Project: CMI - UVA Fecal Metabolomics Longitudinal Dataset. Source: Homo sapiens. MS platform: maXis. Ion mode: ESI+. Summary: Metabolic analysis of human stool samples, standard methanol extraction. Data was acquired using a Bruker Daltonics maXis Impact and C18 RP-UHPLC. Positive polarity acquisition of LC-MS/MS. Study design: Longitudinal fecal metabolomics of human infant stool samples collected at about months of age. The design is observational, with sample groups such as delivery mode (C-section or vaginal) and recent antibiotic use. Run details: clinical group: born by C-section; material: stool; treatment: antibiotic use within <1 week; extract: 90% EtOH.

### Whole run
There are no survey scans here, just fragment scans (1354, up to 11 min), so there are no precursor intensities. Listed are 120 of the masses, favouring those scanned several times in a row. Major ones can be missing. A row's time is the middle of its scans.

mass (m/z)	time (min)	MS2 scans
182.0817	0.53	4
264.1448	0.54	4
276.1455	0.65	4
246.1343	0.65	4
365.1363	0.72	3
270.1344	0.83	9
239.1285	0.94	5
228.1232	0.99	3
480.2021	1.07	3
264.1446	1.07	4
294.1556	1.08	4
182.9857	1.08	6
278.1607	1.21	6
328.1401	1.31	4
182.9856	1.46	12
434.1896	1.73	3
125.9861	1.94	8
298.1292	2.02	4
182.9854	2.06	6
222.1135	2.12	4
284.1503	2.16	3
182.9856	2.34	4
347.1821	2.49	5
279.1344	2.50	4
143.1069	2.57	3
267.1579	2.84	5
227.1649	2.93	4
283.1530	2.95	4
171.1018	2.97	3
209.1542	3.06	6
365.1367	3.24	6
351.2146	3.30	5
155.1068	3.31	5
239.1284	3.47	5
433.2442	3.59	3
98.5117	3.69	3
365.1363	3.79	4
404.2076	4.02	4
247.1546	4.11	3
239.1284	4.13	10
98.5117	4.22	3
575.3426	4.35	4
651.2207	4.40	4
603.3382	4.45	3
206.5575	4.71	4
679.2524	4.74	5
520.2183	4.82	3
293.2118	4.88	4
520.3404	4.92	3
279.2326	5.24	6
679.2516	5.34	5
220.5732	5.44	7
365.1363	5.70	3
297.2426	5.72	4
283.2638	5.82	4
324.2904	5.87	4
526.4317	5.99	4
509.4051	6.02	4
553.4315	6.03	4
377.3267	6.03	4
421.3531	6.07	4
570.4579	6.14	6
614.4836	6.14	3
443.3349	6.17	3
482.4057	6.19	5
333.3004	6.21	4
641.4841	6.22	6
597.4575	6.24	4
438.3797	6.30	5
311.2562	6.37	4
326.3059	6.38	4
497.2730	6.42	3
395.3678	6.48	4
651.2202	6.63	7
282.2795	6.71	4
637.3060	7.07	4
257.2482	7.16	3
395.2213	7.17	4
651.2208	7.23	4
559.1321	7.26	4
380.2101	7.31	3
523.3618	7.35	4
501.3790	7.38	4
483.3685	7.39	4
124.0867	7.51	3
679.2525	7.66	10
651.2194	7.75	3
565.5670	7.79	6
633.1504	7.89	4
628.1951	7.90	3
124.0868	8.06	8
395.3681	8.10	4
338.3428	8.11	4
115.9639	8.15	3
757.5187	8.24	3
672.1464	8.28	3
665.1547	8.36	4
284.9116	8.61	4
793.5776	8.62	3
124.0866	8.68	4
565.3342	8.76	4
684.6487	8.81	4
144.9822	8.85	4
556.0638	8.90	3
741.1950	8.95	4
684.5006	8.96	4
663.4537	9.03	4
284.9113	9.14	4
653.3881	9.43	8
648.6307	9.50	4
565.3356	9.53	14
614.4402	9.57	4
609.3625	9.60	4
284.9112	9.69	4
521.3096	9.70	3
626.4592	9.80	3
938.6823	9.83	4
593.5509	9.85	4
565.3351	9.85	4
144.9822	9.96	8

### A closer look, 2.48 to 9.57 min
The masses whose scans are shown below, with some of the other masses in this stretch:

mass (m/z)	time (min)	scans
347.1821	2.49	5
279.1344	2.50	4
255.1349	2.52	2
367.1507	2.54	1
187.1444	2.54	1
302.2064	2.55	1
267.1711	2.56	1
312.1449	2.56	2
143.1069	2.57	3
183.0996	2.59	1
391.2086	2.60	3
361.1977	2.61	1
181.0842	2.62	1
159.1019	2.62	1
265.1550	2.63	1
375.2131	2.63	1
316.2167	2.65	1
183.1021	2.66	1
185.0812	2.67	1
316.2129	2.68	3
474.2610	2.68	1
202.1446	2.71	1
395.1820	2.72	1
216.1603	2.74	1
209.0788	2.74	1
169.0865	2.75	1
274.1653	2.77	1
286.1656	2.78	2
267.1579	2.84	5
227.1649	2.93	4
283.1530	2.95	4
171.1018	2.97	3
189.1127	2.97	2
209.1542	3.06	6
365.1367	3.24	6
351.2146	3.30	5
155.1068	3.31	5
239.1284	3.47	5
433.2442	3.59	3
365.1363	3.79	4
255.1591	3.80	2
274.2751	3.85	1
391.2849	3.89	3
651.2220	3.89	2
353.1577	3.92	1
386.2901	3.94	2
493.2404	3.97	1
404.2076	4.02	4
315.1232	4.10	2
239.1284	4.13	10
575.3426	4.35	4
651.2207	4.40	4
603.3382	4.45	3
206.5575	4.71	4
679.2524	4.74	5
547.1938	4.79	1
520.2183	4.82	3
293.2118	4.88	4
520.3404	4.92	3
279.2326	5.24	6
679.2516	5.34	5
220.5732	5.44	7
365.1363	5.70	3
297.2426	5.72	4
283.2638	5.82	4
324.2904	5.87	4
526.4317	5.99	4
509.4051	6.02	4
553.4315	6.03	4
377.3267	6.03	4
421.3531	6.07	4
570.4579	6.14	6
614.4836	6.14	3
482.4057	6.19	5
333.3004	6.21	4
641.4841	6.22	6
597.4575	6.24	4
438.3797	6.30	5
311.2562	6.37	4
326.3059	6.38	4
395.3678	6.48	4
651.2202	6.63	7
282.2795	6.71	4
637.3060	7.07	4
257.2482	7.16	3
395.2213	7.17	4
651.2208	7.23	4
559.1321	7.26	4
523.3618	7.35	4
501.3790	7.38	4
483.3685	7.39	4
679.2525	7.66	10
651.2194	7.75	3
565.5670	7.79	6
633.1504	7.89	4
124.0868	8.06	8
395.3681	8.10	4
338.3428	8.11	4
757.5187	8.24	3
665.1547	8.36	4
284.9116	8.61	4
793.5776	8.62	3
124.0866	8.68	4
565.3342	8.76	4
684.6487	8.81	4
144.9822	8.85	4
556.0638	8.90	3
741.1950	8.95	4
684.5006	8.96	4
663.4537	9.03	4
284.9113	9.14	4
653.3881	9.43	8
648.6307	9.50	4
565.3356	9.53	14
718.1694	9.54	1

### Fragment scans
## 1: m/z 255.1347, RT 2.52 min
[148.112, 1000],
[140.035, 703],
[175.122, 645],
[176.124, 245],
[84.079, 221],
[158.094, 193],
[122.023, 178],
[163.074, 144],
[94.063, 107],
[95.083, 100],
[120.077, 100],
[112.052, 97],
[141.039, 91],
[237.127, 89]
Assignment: Ion formula probably C12H19N2O4+. Another ion of the same compound would help confirm this.
Annotated peaks: 163.074 C10H11O2+ loss of C2H8N2O2; 148.112 C10H14N+; 140.035 C6H6NO3+; 122.023 C6H4NO2+

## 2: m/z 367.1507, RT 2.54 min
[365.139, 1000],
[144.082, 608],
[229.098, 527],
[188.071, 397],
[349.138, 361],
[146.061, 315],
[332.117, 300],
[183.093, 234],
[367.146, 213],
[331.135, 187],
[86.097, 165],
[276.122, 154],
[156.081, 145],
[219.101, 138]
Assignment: Ion formula C17H23N2O7+; adduct and structure open. This scan alone may not settle the call.

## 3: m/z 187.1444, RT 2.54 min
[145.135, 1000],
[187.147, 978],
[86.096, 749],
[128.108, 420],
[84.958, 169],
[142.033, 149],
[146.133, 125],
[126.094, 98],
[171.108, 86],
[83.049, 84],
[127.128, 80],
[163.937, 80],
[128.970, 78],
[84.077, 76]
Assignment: Formula: undetermined. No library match.

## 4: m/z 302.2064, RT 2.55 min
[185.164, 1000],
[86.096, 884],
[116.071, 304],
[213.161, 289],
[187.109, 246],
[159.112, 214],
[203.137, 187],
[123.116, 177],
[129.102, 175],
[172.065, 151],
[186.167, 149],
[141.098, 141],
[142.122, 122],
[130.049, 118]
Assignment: Small ions: 159.112 C7H15N2O2+, 129.102 C6H13N2O+, 123.116 C9H15+, 116.071 C5H10NO2+, 86.096 C5H12N+. Often a marker: 86.096 (leucine or isoleucine immonium); isomers are possible. Formula: undetermined. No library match.

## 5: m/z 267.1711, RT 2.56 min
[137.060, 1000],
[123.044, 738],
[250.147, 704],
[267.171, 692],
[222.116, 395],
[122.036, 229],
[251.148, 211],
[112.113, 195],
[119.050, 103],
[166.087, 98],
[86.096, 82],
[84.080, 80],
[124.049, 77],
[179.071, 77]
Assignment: Ion formula probably C14H23N2O3+.
Annotated peaks: 267.171 C14H23N2O3+ precursor; 137.060 C8H9O2+; 123.044 C7H7O2+; 122.036 C7H6O2+•; 119.050 C8H7O+; 112.113 C7H14N+; 86.096 C5H12N+; 84.080 C5H10N+

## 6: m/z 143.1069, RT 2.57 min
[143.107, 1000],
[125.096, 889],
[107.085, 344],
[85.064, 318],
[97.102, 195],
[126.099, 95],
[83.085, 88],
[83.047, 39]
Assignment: C8H15O2+; most likely C8H14O2 as [M+H]+. No structure assigned.
Annotated peaks: 143.107 C8H15O2+ precursor; 125.096 C8H13O+ loss of H2O; 107.085 C8H11+ loss of 2 H2O; 85.064 C5H9O+ loss of C3H6O; 83.085 C6H11+ loss of C2H4O2

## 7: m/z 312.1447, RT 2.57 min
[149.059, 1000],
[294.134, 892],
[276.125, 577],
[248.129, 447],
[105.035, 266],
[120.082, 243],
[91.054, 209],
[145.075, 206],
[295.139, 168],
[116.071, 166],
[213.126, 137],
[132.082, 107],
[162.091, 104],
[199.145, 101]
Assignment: Ion formula C15H22NO6+; adduct and structure open. This scan alone may not settle the call.

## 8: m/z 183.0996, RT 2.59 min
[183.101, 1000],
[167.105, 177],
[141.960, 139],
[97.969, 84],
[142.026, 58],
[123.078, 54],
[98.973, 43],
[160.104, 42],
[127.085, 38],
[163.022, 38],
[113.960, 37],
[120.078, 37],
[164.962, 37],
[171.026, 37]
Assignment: Precursor loses C2H4O2 to 123.078. Formula: undetermined. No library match.

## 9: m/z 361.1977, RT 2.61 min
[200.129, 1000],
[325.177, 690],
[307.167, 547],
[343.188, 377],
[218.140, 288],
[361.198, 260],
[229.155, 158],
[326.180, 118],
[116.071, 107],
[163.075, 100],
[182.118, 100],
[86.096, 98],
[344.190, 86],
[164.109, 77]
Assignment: Ion formula C16H29N2O7+; adduct and structure open. This scan alone may not settle the call.

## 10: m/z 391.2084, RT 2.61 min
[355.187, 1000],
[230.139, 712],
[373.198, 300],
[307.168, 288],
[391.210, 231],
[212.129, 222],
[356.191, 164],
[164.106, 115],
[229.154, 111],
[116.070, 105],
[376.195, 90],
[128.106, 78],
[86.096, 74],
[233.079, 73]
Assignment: C17H31N2O8+; most likely C17H30N2O8 as [M+H]+. No structure assigned.

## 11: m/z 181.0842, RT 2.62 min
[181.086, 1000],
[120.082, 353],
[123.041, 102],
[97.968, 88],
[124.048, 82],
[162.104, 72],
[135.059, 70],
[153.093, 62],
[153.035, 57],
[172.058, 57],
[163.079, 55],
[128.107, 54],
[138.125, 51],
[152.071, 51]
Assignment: Formula: undetermined. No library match.

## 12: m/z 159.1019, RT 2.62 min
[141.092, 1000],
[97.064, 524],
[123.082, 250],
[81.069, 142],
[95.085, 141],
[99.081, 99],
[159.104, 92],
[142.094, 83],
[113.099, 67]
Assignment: Ion formula probably C8H15O3+. This scan alone may not settle the call.

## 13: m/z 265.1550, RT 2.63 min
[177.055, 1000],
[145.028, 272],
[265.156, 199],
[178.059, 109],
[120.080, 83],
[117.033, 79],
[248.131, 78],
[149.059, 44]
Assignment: C14H21N2O3+; most likely C14H20N2O3 as [M+H]+. No structure assigned. Likely class: Carboxylic acids and derivatives. This scan alone may not settle the call.
Annotated peaks: 265.156 C14H21N2O3+ precursor; 177.055 C10H9O3+ loss of C4H12N2; 149.059 C9H9O2+; 145.028 C9H5O2+; 120.080 C8H10N+; 117.033 C8H5O+

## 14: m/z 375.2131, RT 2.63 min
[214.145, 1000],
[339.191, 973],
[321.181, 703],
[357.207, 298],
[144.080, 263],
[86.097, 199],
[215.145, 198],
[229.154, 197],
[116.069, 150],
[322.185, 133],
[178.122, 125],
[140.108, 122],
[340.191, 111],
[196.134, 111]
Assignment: Ion formula C17H31N2O7+; adduct and structure open. May be an in-source fragment.

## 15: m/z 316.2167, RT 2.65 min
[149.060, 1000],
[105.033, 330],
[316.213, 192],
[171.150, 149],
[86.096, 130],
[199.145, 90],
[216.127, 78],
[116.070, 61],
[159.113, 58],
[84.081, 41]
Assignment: Small ions: 86.096 C5H12N+. Formula: undetermined. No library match.

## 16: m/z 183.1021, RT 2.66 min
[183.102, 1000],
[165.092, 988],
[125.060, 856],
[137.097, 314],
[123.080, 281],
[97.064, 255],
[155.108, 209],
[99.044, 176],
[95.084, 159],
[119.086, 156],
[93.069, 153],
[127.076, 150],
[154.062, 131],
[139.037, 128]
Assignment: Ion formula C10H15O3+; adduct and structure open. This scan alone may not settle the call.

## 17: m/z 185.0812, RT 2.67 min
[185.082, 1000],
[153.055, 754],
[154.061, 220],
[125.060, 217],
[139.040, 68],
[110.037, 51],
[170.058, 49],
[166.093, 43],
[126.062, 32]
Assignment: [M+H]+ of C9H12O4; best candidate, uncertain: 3,4,5-Trimethoxyphenol, COc1cc(O)cc(OC)c1OC. Likely class: Phenols.
Structure candidates for C9H12O4 [M+H]+, most likely first: 3,4,5-Trimethoxyphenol, COc1cc(O)cc(OC)c1OC (51%); 2,3,5-trimethoxyphenol, COc1cc(O)c(OC)c(OC)c1 (6%); 2,4,5-trimethoxyphenol, COc1cc(OC)c(OC)cc1O (6%); 2,4,6-Trimethoxyphenol, COc1cc(OC)c(O)c(OC)c1 (5%); other (32%)
Annotated peaks: 185.082 C9H13O4+ precursor; 154.061 C8H10O3+•; 153.055 C8H9O3+ loss of CH4O; 125.060 C7H9O2+ loss of C2H4O2

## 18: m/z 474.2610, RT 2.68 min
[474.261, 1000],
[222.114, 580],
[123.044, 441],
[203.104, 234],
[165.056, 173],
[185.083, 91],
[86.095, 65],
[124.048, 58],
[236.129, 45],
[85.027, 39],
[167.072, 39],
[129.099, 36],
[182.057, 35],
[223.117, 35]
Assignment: Ion formula probably C25H36N3O6+.
Annotated peaks: 474.261 C25H36N3O6+ precursor; 203.104 C11H13N3O+•; 185.083 C12H11NO+•; 165.056 C12H7N+•; 123.044 C7H7O2+

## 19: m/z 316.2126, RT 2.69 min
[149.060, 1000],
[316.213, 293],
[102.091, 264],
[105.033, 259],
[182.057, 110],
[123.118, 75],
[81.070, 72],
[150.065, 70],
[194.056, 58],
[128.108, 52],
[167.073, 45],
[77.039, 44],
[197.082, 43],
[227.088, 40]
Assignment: Ion formula C16H30NO5+; adduct and structure open. This scan alone may not settle the call.
Annotated peaks: 316.213 C16H30NO5+ precursor; 149.060 C9H9O2+; 105.033 C7H5O+; 102.091 C5H12NO+; 81.070 C6H9+; 77.039 C6H5+

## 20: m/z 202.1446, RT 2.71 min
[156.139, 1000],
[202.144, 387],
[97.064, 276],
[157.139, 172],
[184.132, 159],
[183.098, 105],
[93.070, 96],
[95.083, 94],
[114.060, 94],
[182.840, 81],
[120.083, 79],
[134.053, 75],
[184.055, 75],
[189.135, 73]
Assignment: Ion formula C10H20NO3+; adduct and structure open. This scan alone may not settle the call.

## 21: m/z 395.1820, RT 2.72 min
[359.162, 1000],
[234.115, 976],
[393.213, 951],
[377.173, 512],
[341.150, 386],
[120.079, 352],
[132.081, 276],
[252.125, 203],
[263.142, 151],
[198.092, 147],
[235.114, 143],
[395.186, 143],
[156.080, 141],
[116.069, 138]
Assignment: Ion formula C19H27N2O7+; adduct and structure open. This scan alone may not settle the call.

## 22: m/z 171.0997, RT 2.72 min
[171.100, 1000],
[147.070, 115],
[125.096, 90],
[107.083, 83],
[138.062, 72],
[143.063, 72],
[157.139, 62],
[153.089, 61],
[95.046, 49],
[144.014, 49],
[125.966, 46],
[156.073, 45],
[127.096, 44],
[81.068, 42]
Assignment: Precursor loses H2O to 153.089, CH2O2 + H2O to 107.083. Formula: undetermined. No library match.

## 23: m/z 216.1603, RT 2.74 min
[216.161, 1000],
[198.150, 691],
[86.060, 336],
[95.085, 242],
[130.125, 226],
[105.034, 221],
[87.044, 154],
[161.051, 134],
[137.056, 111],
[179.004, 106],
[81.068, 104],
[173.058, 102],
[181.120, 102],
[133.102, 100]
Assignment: Precursor loses H2O to 198.150. Small ions: 95.085 C7H11+, 86.060 C4H8NO+. Formula: undetermined. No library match.

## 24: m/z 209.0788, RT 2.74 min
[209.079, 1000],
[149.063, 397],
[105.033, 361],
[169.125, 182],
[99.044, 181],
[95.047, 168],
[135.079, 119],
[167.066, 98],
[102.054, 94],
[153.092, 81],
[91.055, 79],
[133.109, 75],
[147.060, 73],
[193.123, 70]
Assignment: Ion formula probably C9H14NaO4+. This scan alone may not settle the call.

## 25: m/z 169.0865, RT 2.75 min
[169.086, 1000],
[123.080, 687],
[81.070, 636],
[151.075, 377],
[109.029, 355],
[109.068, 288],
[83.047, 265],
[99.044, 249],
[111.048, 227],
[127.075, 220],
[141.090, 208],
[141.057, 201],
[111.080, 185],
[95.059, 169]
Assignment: Ion formula C9H13O3+; adduct and structure open.

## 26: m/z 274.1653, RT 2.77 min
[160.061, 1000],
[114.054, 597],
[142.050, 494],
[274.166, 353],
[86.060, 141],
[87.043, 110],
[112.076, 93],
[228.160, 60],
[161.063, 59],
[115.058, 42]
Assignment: Ion formula probably C13H24NO5+. This scan alone may not settle the call.
Annotated peaks: 274.166 C13H24NO5+ precursor; 160.061 C6H10NO4+; 142.050 C6H8NO3+; 114.054 C5H8NO2+; 112.076 C6H10NO+; 87.043 C4H7O2+; 86.060 C4H8NO+

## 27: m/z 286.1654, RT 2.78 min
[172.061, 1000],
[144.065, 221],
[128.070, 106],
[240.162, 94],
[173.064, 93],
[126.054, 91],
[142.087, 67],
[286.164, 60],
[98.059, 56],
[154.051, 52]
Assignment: C14H24NO5+; most likely C14H23NO5 as [M+H]+. No structure assigned. This scan alone may not settle the call.
Annotated peaks: 172.061 C7H10NO4+; 144.065 C6H10NO3+; 128.070 C6H10NO2+; 126.054 C6H8NO2+; 98.059 C5H8NO+

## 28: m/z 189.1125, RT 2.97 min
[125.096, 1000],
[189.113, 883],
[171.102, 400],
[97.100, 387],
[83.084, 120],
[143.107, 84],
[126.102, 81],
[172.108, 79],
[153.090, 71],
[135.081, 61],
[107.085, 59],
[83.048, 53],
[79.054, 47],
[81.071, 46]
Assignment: Azelaic acid, C9H16O4, [M+H]+, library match (level 2). SMILES O=C(O)CCCCCCCC(=O)O Shorthand FA 9:1;O2. Belongs to Fatty Acyls.
Annotated peaks: 189.113 C9H17O4+ precursor; 153.090 C9H13O2+ loss of 2 H2O; 143.107 C8H15O2+ loss of CH2O2; 135.081 C9H11O+ loss of 3 H2O; 125.096 C8H13O+ loss of CH2O2 + H2O; 107.085 C8H11+; 97.100 C7H13+ loss of C2H4O4; 79.054 C6H7+

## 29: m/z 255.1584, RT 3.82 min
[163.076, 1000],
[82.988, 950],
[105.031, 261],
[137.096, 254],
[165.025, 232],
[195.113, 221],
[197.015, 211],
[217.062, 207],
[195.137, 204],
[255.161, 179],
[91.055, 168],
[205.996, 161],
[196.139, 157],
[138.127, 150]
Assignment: Precursor loses C2H4O2 to 195.137. Small ions: 138.127 C9H16N+, 137.096 C9H13O+. Formula: undetermined. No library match.

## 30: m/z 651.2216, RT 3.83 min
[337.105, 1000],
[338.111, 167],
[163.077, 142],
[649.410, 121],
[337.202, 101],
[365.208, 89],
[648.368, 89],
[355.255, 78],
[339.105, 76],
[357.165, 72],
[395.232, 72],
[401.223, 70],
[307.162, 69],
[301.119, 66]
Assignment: Ion formula probably C36H36NaO10+.
Annotated peaks: 339.105 C14H20NaO8+; 337.105 C18H18NaO5+; 301.119 C19H18NaO2+

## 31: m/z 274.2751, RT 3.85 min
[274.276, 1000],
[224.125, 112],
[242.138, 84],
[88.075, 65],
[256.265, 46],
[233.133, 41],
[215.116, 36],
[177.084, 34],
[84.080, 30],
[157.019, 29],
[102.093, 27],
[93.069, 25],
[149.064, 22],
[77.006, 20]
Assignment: Small ions: 88.075 C4H10NO+. Formula: undetermined. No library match.

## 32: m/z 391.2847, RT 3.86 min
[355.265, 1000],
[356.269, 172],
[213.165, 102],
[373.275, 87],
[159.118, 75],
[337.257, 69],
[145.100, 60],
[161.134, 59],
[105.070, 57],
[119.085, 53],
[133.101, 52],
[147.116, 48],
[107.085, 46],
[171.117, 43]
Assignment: Ion formula C24H39O4+; adduct and structure open.

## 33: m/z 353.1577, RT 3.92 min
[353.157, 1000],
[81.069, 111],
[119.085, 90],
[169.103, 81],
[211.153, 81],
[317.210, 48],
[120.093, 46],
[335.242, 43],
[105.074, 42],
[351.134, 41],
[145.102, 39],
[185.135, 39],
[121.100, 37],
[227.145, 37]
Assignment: Ion formula probably C16H26NaO7+.

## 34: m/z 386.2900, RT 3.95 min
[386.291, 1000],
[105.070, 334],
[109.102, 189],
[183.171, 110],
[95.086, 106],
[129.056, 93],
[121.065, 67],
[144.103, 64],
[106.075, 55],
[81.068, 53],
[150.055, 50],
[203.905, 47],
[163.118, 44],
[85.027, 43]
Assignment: Ion formula probably C21H40NO5+. This scan alone may not settle the call.
Structure candidates for C21H36O5 [M+NH4]+, most likely first: Carboprost, CCCCCC(C)(O)C=CC1C(O)CC(O)C1CC=CCCCC(=O)O (21%); CCCCCC(O)C=CC1C(O)CC(O)C1CC=CCCCC(=O)OC (3%); CCCCCC(C=CC1C(O)CC(O)C1CC=CCCCC(=O)O)OC (3%); other (73%)
Annotated peaks: 386.291 C21H40NO5+ precursor; 150.055 C8H8NO2+; 129.056 C9H7N+•; 121.065 C8H9O+; 109.102 C8H13+; 105.070 C8H9+; 95.086 C7H11+

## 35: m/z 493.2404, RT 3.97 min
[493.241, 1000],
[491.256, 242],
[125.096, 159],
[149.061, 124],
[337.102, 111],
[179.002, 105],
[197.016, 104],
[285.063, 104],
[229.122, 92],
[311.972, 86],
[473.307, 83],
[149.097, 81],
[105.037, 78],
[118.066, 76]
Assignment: Formula: undetermined. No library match.

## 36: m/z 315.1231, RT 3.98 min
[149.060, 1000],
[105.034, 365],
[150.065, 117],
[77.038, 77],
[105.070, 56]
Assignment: [M+H]+ of C18H18O5, probably Diethylene glycol dibenzoate, O=C(OCCOCCOC(=O)c1ccccc1)c1ccccc1.
Structure candidates for C18H18O5 [M+H]+, most likely first: Diethylene glycol dibenzoate, O=C(OCCOCCOC(=O)c1ccccc1)c1ccccc1 (80%); other (20%)
Annotated peaks: 149.060 C9H9O2+ (piece *CCOC(=O)c1ccccc1); 105.070 C8H9+; 105.034 C7H5O+ benzoyl; 77.038 C6H5+ phenyl

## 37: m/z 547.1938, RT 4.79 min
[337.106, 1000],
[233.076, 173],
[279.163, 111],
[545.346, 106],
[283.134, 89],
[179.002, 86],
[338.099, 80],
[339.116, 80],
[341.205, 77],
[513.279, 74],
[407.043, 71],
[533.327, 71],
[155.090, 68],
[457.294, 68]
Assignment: Formula: undetermined. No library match.

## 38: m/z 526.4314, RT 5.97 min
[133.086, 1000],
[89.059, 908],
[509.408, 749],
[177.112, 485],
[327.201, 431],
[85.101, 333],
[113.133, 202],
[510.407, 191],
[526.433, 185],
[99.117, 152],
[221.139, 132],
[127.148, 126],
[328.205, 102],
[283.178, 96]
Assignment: C27H60NO8+; most likely C27H56O8 as [M+NH4]+. No structure assigned. Likely class: Organooxygen compounds.
Structure candidates for C27H56O8 [M+NH4]+, most likely first: CCCCCCCCCCCCCOCCOCCOCCOCCOCCOCCOCCO (23%); CC(C)CCCCCCCCCCOCCOCCOCCOCCOCCOCCOCCO (16%); other (61%)
Annotated peaks: 526.433 C27H60NO8+ precursor; 327.201 C14H31O8+; 127.148 C9H19+; 113.133 C8H17+; 99.117 C7H15+; 85.101 C6H13+

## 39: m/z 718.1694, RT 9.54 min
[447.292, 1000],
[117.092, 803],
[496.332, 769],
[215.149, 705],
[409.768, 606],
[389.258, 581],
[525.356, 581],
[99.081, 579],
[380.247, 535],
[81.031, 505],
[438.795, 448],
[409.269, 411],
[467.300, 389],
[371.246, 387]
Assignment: Small ions: 99.081 C6H11O+. Formula: undetermined. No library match.

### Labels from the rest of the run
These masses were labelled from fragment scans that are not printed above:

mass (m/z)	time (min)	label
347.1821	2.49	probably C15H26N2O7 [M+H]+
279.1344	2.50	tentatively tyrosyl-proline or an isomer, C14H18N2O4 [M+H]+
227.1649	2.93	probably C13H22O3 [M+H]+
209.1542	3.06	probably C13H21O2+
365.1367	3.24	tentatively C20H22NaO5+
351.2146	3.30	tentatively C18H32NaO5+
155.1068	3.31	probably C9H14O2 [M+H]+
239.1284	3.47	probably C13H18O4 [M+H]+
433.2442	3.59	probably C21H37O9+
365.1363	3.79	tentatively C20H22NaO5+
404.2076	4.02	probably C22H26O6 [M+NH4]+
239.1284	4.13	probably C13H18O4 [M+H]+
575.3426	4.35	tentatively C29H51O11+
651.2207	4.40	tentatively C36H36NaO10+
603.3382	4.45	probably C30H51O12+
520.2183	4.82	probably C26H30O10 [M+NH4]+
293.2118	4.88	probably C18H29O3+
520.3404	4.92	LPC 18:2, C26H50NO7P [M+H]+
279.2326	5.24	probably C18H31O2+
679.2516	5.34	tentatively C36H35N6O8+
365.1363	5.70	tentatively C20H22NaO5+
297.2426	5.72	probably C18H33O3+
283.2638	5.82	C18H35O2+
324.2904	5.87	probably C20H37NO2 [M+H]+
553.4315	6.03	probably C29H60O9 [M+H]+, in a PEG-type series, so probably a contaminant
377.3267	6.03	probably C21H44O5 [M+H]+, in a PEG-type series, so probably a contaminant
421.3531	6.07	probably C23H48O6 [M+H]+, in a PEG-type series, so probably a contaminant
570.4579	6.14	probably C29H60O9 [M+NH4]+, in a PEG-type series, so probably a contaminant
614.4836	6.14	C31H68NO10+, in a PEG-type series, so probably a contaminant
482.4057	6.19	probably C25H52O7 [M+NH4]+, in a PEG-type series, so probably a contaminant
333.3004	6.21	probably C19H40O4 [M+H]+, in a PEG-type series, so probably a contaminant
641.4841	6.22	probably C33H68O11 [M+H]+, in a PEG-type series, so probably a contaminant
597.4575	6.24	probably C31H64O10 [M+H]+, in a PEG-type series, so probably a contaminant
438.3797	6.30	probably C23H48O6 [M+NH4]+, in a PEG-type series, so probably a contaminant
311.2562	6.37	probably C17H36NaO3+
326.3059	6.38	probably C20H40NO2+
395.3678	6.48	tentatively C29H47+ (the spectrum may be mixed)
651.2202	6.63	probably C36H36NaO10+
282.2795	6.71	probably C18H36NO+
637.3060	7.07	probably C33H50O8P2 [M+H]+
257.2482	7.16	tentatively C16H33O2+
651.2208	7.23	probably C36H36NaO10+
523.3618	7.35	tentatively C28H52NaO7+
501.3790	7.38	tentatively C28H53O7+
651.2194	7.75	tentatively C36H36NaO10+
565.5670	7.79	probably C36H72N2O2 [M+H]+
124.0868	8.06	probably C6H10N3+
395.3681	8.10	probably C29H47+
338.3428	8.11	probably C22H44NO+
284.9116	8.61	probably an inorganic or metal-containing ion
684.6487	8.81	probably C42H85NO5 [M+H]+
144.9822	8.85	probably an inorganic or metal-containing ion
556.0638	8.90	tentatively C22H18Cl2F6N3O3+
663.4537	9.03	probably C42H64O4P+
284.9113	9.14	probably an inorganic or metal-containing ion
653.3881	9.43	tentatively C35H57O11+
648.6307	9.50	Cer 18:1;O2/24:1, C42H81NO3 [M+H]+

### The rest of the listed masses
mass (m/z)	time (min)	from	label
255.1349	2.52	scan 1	tentatively C12H19N2O4+
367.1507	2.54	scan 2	probably C17H23N2O7+
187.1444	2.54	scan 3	unlabelled
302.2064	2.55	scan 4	unlabelled
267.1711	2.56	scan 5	tentatively C14H23N2O3+
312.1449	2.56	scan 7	probably C15H22NO6+
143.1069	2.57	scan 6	probably C8H14O2 [M+H]+
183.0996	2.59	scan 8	unlabelled
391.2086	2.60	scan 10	probably C17H30N2O8 [M+H]+
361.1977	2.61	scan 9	probably C16H29N2O7+
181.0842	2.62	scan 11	unlabelled
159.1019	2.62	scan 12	tentatively C8H15O3+
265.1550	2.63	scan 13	probably C14H20N2O3 [M+H]+
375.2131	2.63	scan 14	probably C17H31N2O7+
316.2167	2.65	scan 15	unlabelled
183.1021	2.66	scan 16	probably C10H15O3+
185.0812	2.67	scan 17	tentatively 3,4,5-Trimethoxyphenol, C9H12O4 [M+H]+
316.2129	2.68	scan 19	probably C16H30NO5+
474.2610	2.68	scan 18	tentatively C25H36N3O6+
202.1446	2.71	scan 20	probably C10H20NO3+
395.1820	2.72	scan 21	probably C19H27N2O7+
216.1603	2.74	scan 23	unlabelled
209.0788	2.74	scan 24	tentatively C9H14NaO4+
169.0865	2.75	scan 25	probably C9H13O3+
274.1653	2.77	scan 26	tentatively C13H24NO5+
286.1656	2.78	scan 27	probably C14H23NO5 [M+H]+
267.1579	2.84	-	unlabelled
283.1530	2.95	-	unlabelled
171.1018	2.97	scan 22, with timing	probably [M+H-H2O]+ of the molecule that gives 189.1127 (putatively Azelaic acid)
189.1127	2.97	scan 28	putatively Azelaic acid, C9H16O4 [M+H]+
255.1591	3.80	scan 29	unlabelled
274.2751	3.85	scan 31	unlabelled
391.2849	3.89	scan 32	probably C24H39O4+
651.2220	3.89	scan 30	tentatively C36H36NaO10+
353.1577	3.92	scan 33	tentatively C16H26NaO7+
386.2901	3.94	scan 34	tentatively C21H40NO5+
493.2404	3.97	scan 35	unlabelled
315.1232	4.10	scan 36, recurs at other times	likely Diethylene glycol dibenzoate, C18H18O5 [M+H]+, usually a lab contaminant (perhaps background, or a peak's tail)
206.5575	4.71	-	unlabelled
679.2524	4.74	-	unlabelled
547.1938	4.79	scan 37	unlabelled
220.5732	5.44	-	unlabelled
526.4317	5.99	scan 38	probably C27H56O8 [M+NH4]+, in a PEG-type series, so probably a contaminant
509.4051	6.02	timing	probably [M+H]+ of the molecule that gives 526.4317 (C27H56O8), in a PEG-type series, so probably a contaminant
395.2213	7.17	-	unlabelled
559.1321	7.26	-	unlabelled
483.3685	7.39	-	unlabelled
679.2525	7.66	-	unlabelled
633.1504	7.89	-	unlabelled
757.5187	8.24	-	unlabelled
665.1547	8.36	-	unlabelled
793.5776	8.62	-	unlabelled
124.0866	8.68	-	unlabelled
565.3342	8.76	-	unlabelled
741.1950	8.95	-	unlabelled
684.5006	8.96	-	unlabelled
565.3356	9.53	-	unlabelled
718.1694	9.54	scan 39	unlabelled

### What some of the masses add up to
- At 2.97 min, 2 masses probably come from one molecule, putatively Azelaic acid (C9H16O4): 189.1127 [M+H]+ and 171.1018 [M+H-H2O]+.
- At 5.99 min, 2 masses probably come from one molecule, C27H56O8, in a PEG-type series, so probably a contaminant: 526.4317 [M+NH4]+ and 509.4051 [M+H]+.